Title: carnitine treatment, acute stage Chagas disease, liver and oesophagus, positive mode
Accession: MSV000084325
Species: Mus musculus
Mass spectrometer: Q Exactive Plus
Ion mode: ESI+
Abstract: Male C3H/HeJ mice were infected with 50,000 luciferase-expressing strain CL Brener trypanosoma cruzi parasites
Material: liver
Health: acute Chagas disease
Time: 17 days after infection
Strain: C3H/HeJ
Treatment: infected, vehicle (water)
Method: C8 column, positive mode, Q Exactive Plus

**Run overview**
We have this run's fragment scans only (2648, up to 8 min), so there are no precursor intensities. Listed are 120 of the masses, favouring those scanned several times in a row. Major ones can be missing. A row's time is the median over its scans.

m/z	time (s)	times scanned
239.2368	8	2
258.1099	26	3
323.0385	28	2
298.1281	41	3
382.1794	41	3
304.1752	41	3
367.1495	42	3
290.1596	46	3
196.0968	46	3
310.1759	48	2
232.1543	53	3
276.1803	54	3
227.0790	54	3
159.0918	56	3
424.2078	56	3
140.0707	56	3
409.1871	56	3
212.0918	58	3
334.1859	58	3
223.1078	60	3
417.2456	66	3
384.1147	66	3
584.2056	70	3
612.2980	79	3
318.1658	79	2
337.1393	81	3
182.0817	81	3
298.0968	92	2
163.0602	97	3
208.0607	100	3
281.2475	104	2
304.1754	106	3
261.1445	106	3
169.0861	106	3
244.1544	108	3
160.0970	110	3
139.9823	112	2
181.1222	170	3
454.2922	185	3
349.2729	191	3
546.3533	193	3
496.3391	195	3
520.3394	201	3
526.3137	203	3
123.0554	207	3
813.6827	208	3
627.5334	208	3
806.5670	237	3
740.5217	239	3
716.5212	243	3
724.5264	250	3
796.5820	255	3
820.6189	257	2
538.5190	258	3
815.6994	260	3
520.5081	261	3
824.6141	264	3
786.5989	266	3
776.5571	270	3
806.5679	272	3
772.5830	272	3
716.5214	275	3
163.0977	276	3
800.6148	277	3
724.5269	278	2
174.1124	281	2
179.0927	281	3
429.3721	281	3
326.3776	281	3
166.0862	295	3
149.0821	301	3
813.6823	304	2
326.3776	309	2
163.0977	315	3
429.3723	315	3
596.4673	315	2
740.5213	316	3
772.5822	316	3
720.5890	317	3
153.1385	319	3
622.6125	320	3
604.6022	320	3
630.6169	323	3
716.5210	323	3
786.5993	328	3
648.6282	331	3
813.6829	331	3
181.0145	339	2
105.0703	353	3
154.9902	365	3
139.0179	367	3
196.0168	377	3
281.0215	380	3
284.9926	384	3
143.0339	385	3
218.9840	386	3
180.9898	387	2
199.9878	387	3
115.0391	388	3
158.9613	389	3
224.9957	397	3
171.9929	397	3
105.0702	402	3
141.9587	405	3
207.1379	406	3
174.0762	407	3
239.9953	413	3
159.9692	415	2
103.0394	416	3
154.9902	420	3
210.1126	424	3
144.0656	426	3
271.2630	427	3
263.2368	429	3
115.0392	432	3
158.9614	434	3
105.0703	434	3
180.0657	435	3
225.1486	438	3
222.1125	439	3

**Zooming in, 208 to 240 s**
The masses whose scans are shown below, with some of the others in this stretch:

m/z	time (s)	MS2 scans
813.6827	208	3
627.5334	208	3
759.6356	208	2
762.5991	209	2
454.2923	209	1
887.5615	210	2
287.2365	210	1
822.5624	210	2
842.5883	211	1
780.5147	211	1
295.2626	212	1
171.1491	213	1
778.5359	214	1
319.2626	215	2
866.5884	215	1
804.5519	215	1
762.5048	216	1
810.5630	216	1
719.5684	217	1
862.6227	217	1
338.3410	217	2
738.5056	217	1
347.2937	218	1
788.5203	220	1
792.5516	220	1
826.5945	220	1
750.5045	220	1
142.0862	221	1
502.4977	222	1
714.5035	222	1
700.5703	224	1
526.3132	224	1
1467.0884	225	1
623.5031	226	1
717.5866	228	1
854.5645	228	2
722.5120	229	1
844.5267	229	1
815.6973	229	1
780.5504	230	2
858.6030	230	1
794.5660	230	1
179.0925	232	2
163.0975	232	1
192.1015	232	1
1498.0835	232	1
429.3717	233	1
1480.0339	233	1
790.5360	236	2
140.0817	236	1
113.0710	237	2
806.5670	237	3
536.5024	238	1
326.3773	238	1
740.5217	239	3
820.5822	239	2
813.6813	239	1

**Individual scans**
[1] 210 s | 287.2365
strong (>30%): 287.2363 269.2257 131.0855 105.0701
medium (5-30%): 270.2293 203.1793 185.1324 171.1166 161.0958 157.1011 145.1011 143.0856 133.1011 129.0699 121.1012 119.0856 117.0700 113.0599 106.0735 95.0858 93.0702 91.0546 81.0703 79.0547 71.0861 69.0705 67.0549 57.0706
Ion C20H31O+, likely [M+H-H2O]+ of C20H32O2; structure open. Confidence 0.85.
Fragment ions:
- 57.0706 C4H9+
- 67.0549 C5H7+
- 69.0705 C5H9+
- 71.0861 C5H11+
- 79.0547 C6H7+
- 81.0703 C6H9+
- 91.0546 C7H7+
- 93.0702 C7H9+
- 95.0858 C7H11+
- 105.0701 C8H9+
- 117.0700 C9H9+
- 119.0856 C9H11+
- 121.1012 C9H13+
- 129.0699 C10H9+
- 131.0855 C10H11+
- 133.1011 C10H13+
- 143.0856 C11H11+
- 145.1011 C11H13+
- 157.1011 C12H13+
- 161.0958 C11H13O+
- 171.1166 C13H15+
- 185.1324 C14H17+
- 203.1793 C15H23+ loss of C5H8O
- 287.2363 precursor

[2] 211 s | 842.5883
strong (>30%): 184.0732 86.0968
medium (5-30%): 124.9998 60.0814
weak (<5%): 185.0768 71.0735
A weak lead: PC 38:4;O2, C46H84NO10P, [M+H]+. Confidence 0.69.
Fragment ions:
- 60.0814 C3H10N+
- 86.0968 C5H12N+
- 124.9998 C2H6O4P+
- 184.0732 C5H15NO4P+

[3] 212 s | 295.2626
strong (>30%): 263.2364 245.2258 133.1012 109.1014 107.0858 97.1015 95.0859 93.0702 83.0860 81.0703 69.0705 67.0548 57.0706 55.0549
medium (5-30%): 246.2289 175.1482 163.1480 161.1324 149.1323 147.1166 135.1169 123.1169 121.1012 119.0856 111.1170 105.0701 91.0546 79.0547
A weak lead: FA 18:1;O methyl ester, C19H36O3, [M+H-H2O]+. Confidence 0.66.
Fragment ions:
- 55.0549 C4H7+
- 57.0706 C4H9+
- 67.0548 C5H7+
- 69.0705 C5H9+
- 79.0547 C6H7+
- 81.0703 C6H9+
- 83.0860 C6H11+
- 91.0546 C7H7+
- 93.0702 C7H9+
- 95.0859 C7H11+
- 97.1015 C7H13+
- 105.0701 C8H9+
- 107.0858 C8H11+
- 109.1014 C8H13+
- 111.1170 C8H15+
- 119.0856 C9H11+
- 121.1012 C9H13+
- 123.1169 C9H15+
- 133.1012 C10H13+
- 135.1169 C10H15+
- 147.1166 C11H15+
- 149.1323 C11H17+
- 161.1324 C12H17+
- 163.1480 C12H19+
- 245.2258 C18H29+
- 263.2364 C18H31O+ loss of CH4O

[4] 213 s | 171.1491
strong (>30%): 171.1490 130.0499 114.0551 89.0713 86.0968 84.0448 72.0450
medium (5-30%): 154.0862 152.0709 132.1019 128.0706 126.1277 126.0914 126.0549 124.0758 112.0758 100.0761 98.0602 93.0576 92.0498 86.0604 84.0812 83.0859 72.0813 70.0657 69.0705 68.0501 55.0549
Tentative composition C9H19N2O+. Possibly formed in the source. Confidence 0.72.
Fragment ions:
- 55.0549 C4H7+
- 68.0501 C4H6N+
- 69.0705 C5H9+
- 70.0657 C4H8N+
- 72.0450 C3H6NO+ loss of C6H13N
- 72.0813 C4H10N+ loss of C5H9NO
- 83.0859 C6H11+ loss of C3H8N2O
- 84.0448 C4H6NO+ loss of C5H13N
- 84.0812 C5H10N+ loss of C4H9NO
- 86.0604 C4H8NO+ loss of C5H11N
- 86.0968 C5H12N+ loss of C4H7NO
- 89.0713 C3H9N2O+ loss of C6H10
- 92.0498 C6H6N+
- 93.0576 C6H7N+•
- 98.0602 C5H8NO+ loss of C4H11N
- 100.0761 C5H10NO+ loss of C4H9N
- 112.0758 C6H10NO+ loss of C3H9N
- 126.0914 C7H12NO+ loss of C2H7N
- 126.1277 C8H16N+ loss of CH3NO
- 171.1490 precursor

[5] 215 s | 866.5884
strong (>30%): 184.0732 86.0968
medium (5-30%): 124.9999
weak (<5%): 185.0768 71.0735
A weak lead: PC 40:6;O2, C48H84NO10P, [M+H]+. Confidence 0.70.
Fragment ions:
- 86.0968 C5H12N+
- 124.9999 C2H6O4P+
- 184.0732 C5H15NO4P+

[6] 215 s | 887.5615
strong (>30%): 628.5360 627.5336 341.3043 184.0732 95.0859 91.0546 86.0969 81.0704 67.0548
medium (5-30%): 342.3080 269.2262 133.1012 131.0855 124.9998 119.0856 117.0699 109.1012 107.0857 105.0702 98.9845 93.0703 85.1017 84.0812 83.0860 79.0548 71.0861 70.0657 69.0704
Small ions: 133.1012 C10H13+, 131.0855 C10H11+, 119.0856 C9H11+, 117.0699 C9H9+, 109.1012 C8H13+, 107.0857 C8H11+, 105.0702 C8H9+, 95.0859 C7H11+, 93.0703 C7H9+, 91.0546 C7H7+, 86.0969 C5H12N+, 85.1017 C6H13+, 84.0812 C5H10N+, 83.0860 C6H11+, 81.0704 C6H9+, 79.0548 C6H7+, 71.0861 C5H11+, 70.0657 C4H8N+, 69.0704 C5H9+, 67.0548 C5H7+. Possible markers: 91.0546 (benzyl or tropylium).

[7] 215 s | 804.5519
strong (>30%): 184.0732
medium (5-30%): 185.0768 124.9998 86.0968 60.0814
phosphatidylcholine; PC 38:7; C46H78NO8P; [M+H]+.
Fragment ions:
- 60.0814 C3H10N+
- 86.0968 C5H12N+
- 124.9998 C2H6O4P+
- 184.0732 C5H15NO4P+

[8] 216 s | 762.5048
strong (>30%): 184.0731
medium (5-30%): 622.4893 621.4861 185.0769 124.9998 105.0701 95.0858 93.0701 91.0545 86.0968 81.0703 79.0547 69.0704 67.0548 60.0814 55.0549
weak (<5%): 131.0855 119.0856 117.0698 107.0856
Composition C41H74NNaO8P+; not identified further. This ion alone may not settle the call. Confidence 0.93.
Fragment ions:
- 55.0549 C4H7+
- 60.0814 C3H10N+
- 67.0548 C5H7+
- 69.0704 C5H9+
- 79.0547 C6H7+
- 81.0703 C6H9+
- 86.0968 C5H12N+
- 91.0545 C7H7+
- 93.0701 C7H9+
- 95.0858 C7H11+
- 105.0701 C8H9+
- 107.0856 C8H11+
- 117.0698 C9H9+
- 119.0856 C9H11+
- 131.0855 C10H11+
- 621.4861 C39H66NaO4+

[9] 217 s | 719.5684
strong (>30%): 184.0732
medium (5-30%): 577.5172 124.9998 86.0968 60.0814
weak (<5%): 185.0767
Ion C39H80N2O7P+, likely [M+H]+ of C39H79N2O7P; structure open. Confidence 0.86.
Fragment ions:
- 60.0814 C3H10N+
- 86.0968 C5H12N+
- 124.9998 C2H6O4P+
- 184.0732 C5H15NO4P+

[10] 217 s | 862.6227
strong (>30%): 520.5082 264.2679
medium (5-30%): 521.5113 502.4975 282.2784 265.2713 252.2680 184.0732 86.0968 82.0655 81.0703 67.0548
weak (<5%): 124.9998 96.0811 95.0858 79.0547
Likely the lipid Hex2Cer 34:1;O2 (C46H87NO13, [M+H]+).

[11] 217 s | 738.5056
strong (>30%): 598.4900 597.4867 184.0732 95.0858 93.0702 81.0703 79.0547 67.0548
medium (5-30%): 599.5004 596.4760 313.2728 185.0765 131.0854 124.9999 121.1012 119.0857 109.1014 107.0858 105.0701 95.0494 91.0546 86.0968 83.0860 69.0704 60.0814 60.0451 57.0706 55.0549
Composition C41H73NO8P+; not identified further. Confidence 0.98. Class: Glycerophospholipids.
Fragment ions:
- 55.0549 C4H7+
- 57.0706 C4H9+
- 60.0451 C2H6NO+
- 60.0814 C3H10N+
- 67.0548 C5H7+
- 69.0704 C5H9+
- 79.0547 C6H7+
- 81.0703 C6H9+
- 83.0860 C6H11+
- 86.0968 C5H12N+
- 91.0546 C7H7+
- 93.0702 C7H9+
- 95.0494 C6H7O+
- 95.0858 C7H11+
- 105.0701 C8H9+
- 107.0858 C8H11+
- 109.1014 C8H13+
- 119.0857 C9H11+
- 121.1012 C9H13+
- 124.9999 C2H6O4P+
- 131.0854 C10H11+
- 184.0732 C5H15NO4P+

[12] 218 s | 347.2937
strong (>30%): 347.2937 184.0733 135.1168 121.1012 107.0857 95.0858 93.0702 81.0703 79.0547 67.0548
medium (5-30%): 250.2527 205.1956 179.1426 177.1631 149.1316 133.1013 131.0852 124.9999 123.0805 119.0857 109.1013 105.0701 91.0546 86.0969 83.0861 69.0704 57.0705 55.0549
Small ions: 135.1168 C10H15+, 133.1013 C10H13+, 131.0852 C10H11+, 123.0805 C8H11O+, 121.1012 C9H13+, 119.0857 C9H11+, 109.1013 C8H13+, 107.0857 C8H11+, 105.0701 C8H9+, 95.0858 C7H11+, 93.0702 C7H9+, 91.0546 C7H7+, 86.0969 C5H12N+, 83.0861 C6H11+, 81.0703 C6H9+, 79.0547 C6H7+, 69.0704 C5H9+, 67.0548 C5H7+, 57.0705 C4H9+, 55.0549 C4H7+. Possible markers: 91.0546 (benzyl or tropylium).

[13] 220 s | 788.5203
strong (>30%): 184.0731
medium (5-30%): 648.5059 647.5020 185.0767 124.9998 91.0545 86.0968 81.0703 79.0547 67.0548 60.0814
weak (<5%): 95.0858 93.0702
Tentative composition C45H75NO8P+. A better scan would help confirm this. Confidence 0.79.
Fragment ions:
- 60.0814 C3H10N+
- 67.0548 C5H7+
- 79.0547 C6H7+
- 81.0703 C6H9+
- 86.0968 C5H12N+
- 91.0545 C7H7+
- 93.0702 C7H9+
- 95.0858 C7H11+
- 124.9998 C2H6O4P+
- 184.0731 C5H15NO4P+

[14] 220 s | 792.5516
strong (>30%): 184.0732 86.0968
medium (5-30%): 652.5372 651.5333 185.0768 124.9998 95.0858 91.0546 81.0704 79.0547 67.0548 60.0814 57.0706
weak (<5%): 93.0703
Tentative composition C45H79NO8P+. Confidence 0.85.
Fragment ions:
- 57.0706 C4H9+
- 60.0814 C3H10N+
- 67.0548 C5H7+
- 79.0547 C6H7+
- 81.0704 C6H9+
- 86.0968 C5H12N+
- 91.0546 C7H7+
- 93.0703 C7H9+
- 95.0858 C7H11+
- 124.9998 C2H6O4P+
- 184.0732 C5H15NO4P+

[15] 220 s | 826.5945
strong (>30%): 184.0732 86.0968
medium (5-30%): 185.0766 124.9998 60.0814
Ion C46H85NO9P+, likely [M+H]+ of C46H84NO9P; structure open. Confidence 0.87.
Fragment ions:
- 60.0814 C3H10N+
- 86.0968 C5H12N+
- 124.9998 C2H6O4P+
- 184.0732 C5H15NO4P+

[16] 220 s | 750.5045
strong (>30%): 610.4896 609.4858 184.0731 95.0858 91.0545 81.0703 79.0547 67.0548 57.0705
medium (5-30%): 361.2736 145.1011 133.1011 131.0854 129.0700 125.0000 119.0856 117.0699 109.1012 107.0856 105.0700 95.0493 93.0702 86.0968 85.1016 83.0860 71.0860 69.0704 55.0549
Tentative composition C42H73NO8P+. Confidence 0.86. Class: Glycerophospholipids.
Fragment ions:
- 55.0549 C4H7+
- 57.0705 C4H9+
- 67.0548 C5H7+
- 69.0704 C5H9+
- 71.0860 C5H11+
- 79.0547 C6H7+
- 81.0703 C6H9+
- 83.0860 C6H11+
- 85.1016 C6H13+
- 86.0968 C5H12N+
- 91.0545 C7H7+
- 93.0702 C7H9+
- 95.0493 C6H7O+
- 95.0858 C7H11+
- 105.0700 C8H9+
- 107.0856 C8H11+
- 109.1012 C8H13+
- 117.0699 C9H9+
- 119.0856 C9H11+
- 125.0000 C2H6O4P+
- 129.0700 C10H9+
- 131.0854 C10H11+
- 133.1011 C10H13+
- 145.1011 C11H13+
- 184.0731 C5H15NO4P+
- 361.2736 C23H37O3+

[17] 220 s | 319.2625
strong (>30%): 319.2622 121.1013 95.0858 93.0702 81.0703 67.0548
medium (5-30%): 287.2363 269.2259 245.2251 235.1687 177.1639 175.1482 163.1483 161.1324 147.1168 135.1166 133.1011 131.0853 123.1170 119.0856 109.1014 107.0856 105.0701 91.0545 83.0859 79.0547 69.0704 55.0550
A weak lead: FA 20:3;O methyl ester, C21H36O3, [M+H-H2O]+. Confidence 0.74.
Fragment ions:
- 55.0550 C4H7+
- 67.0548 C5H7+
- 69.0704 C5H9+
- 79.0547 C6H7+
- 81.0703 C6H9+
- 83.0859 C6H11+
- 91.0545 C7H7+
- 93.0702 C7H9+
- 95.0858 C7H11+
- 105.0701 C8H9+
- 107.0856 C8H11+
- 109.1014 C8H13+
- 119.0856 C9H11+
- 121.1013 C9H13+
- 123.1170 C9H15+
- 131.0853 C10H11+
- 133.1011 C10H13+
- 135.1166 C10H15+
- 147.1168 C11H15+
- 161.1324 C12H17+
- 163.1483 C12H19+
- 175.1482 C13H19+
- 177.1639 C13H21+
- 269.2259 C20H29+
- 287.2363 C20H31O+ loss of CH4O
- 319.2622 precursor

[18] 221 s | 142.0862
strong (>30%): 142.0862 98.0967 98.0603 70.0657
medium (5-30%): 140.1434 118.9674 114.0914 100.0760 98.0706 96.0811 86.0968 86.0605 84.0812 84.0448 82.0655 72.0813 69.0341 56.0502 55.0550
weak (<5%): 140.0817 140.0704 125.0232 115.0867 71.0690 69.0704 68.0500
Composition C7H12NO2+; not identified further. Confidence 0.99.
Fragment ions:
- 55.0550 C4H7+ loss of C3H5NO2
- 56.0502 C3H6N+ loss of C4H6O2
- 68.0500 C4H6N+ loss of C3H6O2
- 69.0341 C4H5O+ loss of C3H7NO
- 69.0704 C5H9+ loss of C2H3NO2
- 70.0657 C4H8N+ loss of C3H4O2
- 72.0813 C4H10N+ loss of C3H2O2
- 82.0655 C5H8N+ loss of C2H4O2
- 84.0448 C4H6NO+ loss of C3H6O
- 84.0812 C5H10N+ loss of C2H2O2
- 86.0605 C4H8NO+ loss of C3H4O
- 86.0968 C5H12N+ loss of C2O2
- 96.0811 C6H10N+ loss of CH2O2
- 98.0603 C5H8NO+ loss of C2H4O
- 98.0967 C6H12N+ loss of CO2
- 100.0760 C5H10NO+ loss of C2H2O
- 114.0914 C6H12NO+ loss of CO
- 142.0862 precursor

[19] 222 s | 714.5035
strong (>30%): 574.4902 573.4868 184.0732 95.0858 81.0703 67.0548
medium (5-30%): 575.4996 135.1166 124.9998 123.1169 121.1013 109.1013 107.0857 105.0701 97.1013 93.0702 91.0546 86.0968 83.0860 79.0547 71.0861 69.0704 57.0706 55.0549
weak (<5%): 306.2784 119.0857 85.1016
Composition C39H73NO8P+; not identified further. Confidence 1.00.
Fragment ions:
- 55.0549 C4H7+
- 57.0706 C4H9+
- 67.0548 C5H7+
- 69.0704 C5H9+
- 71.0861 C5H11+
- 79.0547 C6H7+
- 81.0703 C6H9+
- 83.0860 C6H11+
- 85.1016 C6H13+
- 86.0968 C5H12N+
- 91.0546 C7H7+
- 93.0702 C7H9+
- 95.0858 C7H11+
- 97.1013 C7H13+
- 105.0701 C8H9+
- 107.0857 C8H11+
- 109.1013 C8H13+
- 119.0857 C9H11+
- 121.1013 C9H13+
- 123.1169 C9H15+
- 124.9998 C2H6O4P+
- 135.1166 C10H15+
- 184.0732 C5H15NO4P+
- 306.2784 C20H36NO+
- 573.4868 C37H65O4+

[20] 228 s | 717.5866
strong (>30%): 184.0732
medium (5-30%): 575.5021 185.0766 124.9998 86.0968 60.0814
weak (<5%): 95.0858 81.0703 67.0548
SM 35:1;O2, C40H81N2O6P, [M+H]+; sphingomyelin by its class-specific fragments. Only the total of carbons and double bonds is known.
Fragment ions:
- 60.0814 C3H10N+
- 67.0548 C5H7+
- 81.0703 C6H9+
- 86.0968 C5H12N+
- 95.0858 C7H11+
- 124.9998 C2H6O4P+
- 184.0732 C5H15NO4P+

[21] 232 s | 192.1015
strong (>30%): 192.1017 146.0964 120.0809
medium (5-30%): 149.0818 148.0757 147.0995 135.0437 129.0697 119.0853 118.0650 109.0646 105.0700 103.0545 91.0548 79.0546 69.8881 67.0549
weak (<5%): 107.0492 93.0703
Composition C11H14NO2+; not identified further. Confidence 1.00.
Fragment ions:
- 67.0549 C5H7+
- 79.0546 C6H7+
- 91.0548 C7H7+
- 93.0703 C7H9+ loss of C4H5NO2
- 103.0545 C8H7+ loss of C3H7NO2
- 105.0700 C8H9+ loss of C3H5NO2
- 107.0492 C7H7O+ loss of C4H7NO
- 109.0646 C7H9O+ loss of C4H5NO
- 118.0650 C8H8N+ loss of C3H6O2
- 119.0853 C9H11+ loss of C2H3NO2
- 120.0809 C8H10N+ loss of C3H4O2
- 129.0697 C10H9+ loss of CH5NO2
- 135.0437 C8H7O2+ loss of C3H7N
- 146.0964 C10H12N+ loss of CH2O2
- 148.0757 C9H10NO+ loss of C2H4O
- 192.1017 precursor

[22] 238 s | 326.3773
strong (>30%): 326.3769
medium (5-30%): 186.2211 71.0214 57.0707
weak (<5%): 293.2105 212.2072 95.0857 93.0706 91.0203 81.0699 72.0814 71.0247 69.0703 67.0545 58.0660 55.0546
Composition C22H48N+; not identified further. Confidence 0.94. Class: Organonitrogen compounds.
Fragment ions:
- 55.0546 C4H7+
- 57.0707 C4H9+
- 58.0660 C3H8N+
- 69.0703 C5H9+
- 72.0814 C4H10N+
- 186.2211 C12H28N+
- 326.3769 precursor

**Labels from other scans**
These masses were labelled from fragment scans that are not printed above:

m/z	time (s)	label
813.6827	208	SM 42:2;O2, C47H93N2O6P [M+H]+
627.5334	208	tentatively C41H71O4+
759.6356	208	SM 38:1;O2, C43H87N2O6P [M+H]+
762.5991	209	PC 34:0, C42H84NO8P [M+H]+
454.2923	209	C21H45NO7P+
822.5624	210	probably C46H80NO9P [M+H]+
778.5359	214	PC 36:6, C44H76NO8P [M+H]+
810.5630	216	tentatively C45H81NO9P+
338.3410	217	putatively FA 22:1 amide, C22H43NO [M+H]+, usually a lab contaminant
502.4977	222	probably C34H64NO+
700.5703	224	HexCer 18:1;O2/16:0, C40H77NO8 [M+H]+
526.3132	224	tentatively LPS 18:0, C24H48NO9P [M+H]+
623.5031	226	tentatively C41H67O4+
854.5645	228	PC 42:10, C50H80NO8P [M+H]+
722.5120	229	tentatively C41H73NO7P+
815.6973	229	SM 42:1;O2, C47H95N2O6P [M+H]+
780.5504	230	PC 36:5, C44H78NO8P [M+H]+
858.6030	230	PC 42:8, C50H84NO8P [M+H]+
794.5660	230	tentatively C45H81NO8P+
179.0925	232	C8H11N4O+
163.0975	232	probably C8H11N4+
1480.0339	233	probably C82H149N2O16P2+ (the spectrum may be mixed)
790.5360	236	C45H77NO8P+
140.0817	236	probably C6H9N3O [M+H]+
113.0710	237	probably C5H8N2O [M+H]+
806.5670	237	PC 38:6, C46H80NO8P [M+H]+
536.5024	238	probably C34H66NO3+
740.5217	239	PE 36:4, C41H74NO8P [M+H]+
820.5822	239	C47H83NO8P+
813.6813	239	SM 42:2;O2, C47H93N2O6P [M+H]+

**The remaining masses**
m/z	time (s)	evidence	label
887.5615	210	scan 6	unassigned
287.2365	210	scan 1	probably C20H32O2 [M+H-H2O]+
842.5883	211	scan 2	tentatively PC 38:4;O2, C46H84NO10P [M+H]+
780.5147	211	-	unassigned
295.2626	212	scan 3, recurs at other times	tentatively FA 18:1;O methyl ester, C19H36O3 [M+H-H2O]+ (perhaps background, or a peak's tail)
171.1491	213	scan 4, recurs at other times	tentatively C9H19N2O+ (perhaps background, or a peak's tail)
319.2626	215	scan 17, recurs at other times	tentatively FA 20:3;O methyl ester, C21H36O3 [M+H-H2O]+ (perhaps background, or a peak's tail)
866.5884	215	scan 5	tentatively PC 40:6;O2, C48H84NO10P [M+H]+
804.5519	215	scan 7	PC 38:7, C46H78NO8P [M+H]+
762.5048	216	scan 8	probably C41H74NNaO8P+
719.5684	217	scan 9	probably C39H79N2O7P [M+H]+
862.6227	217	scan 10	likely Hex2Cer 34:1;O2, C46H87NO13 [M+H]+
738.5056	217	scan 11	C41H73NO8P+
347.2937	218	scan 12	unassigned
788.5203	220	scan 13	tentatively C45H75NO8P+
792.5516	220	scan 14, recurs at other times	tentatively C45H79NO8P+ (perhaps background, or a peak's tail)
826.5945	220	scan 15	probably C46H84NO9P [M+H]+
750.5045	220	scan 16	tentatively C42H73NO8P+
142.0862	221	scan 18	C7H12NO2+
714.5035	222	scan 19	C39H73NO8P+
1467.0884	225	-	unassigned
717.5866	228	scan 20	SM 35:1;O2, C40H81N2O6P [M+H]+
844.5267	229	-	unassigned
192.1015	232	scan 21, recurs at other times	C11H14NO2+ (perhaps background, or a peak's tail)
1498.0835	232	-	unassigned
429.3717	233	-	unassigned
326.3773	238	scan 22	C22H48N+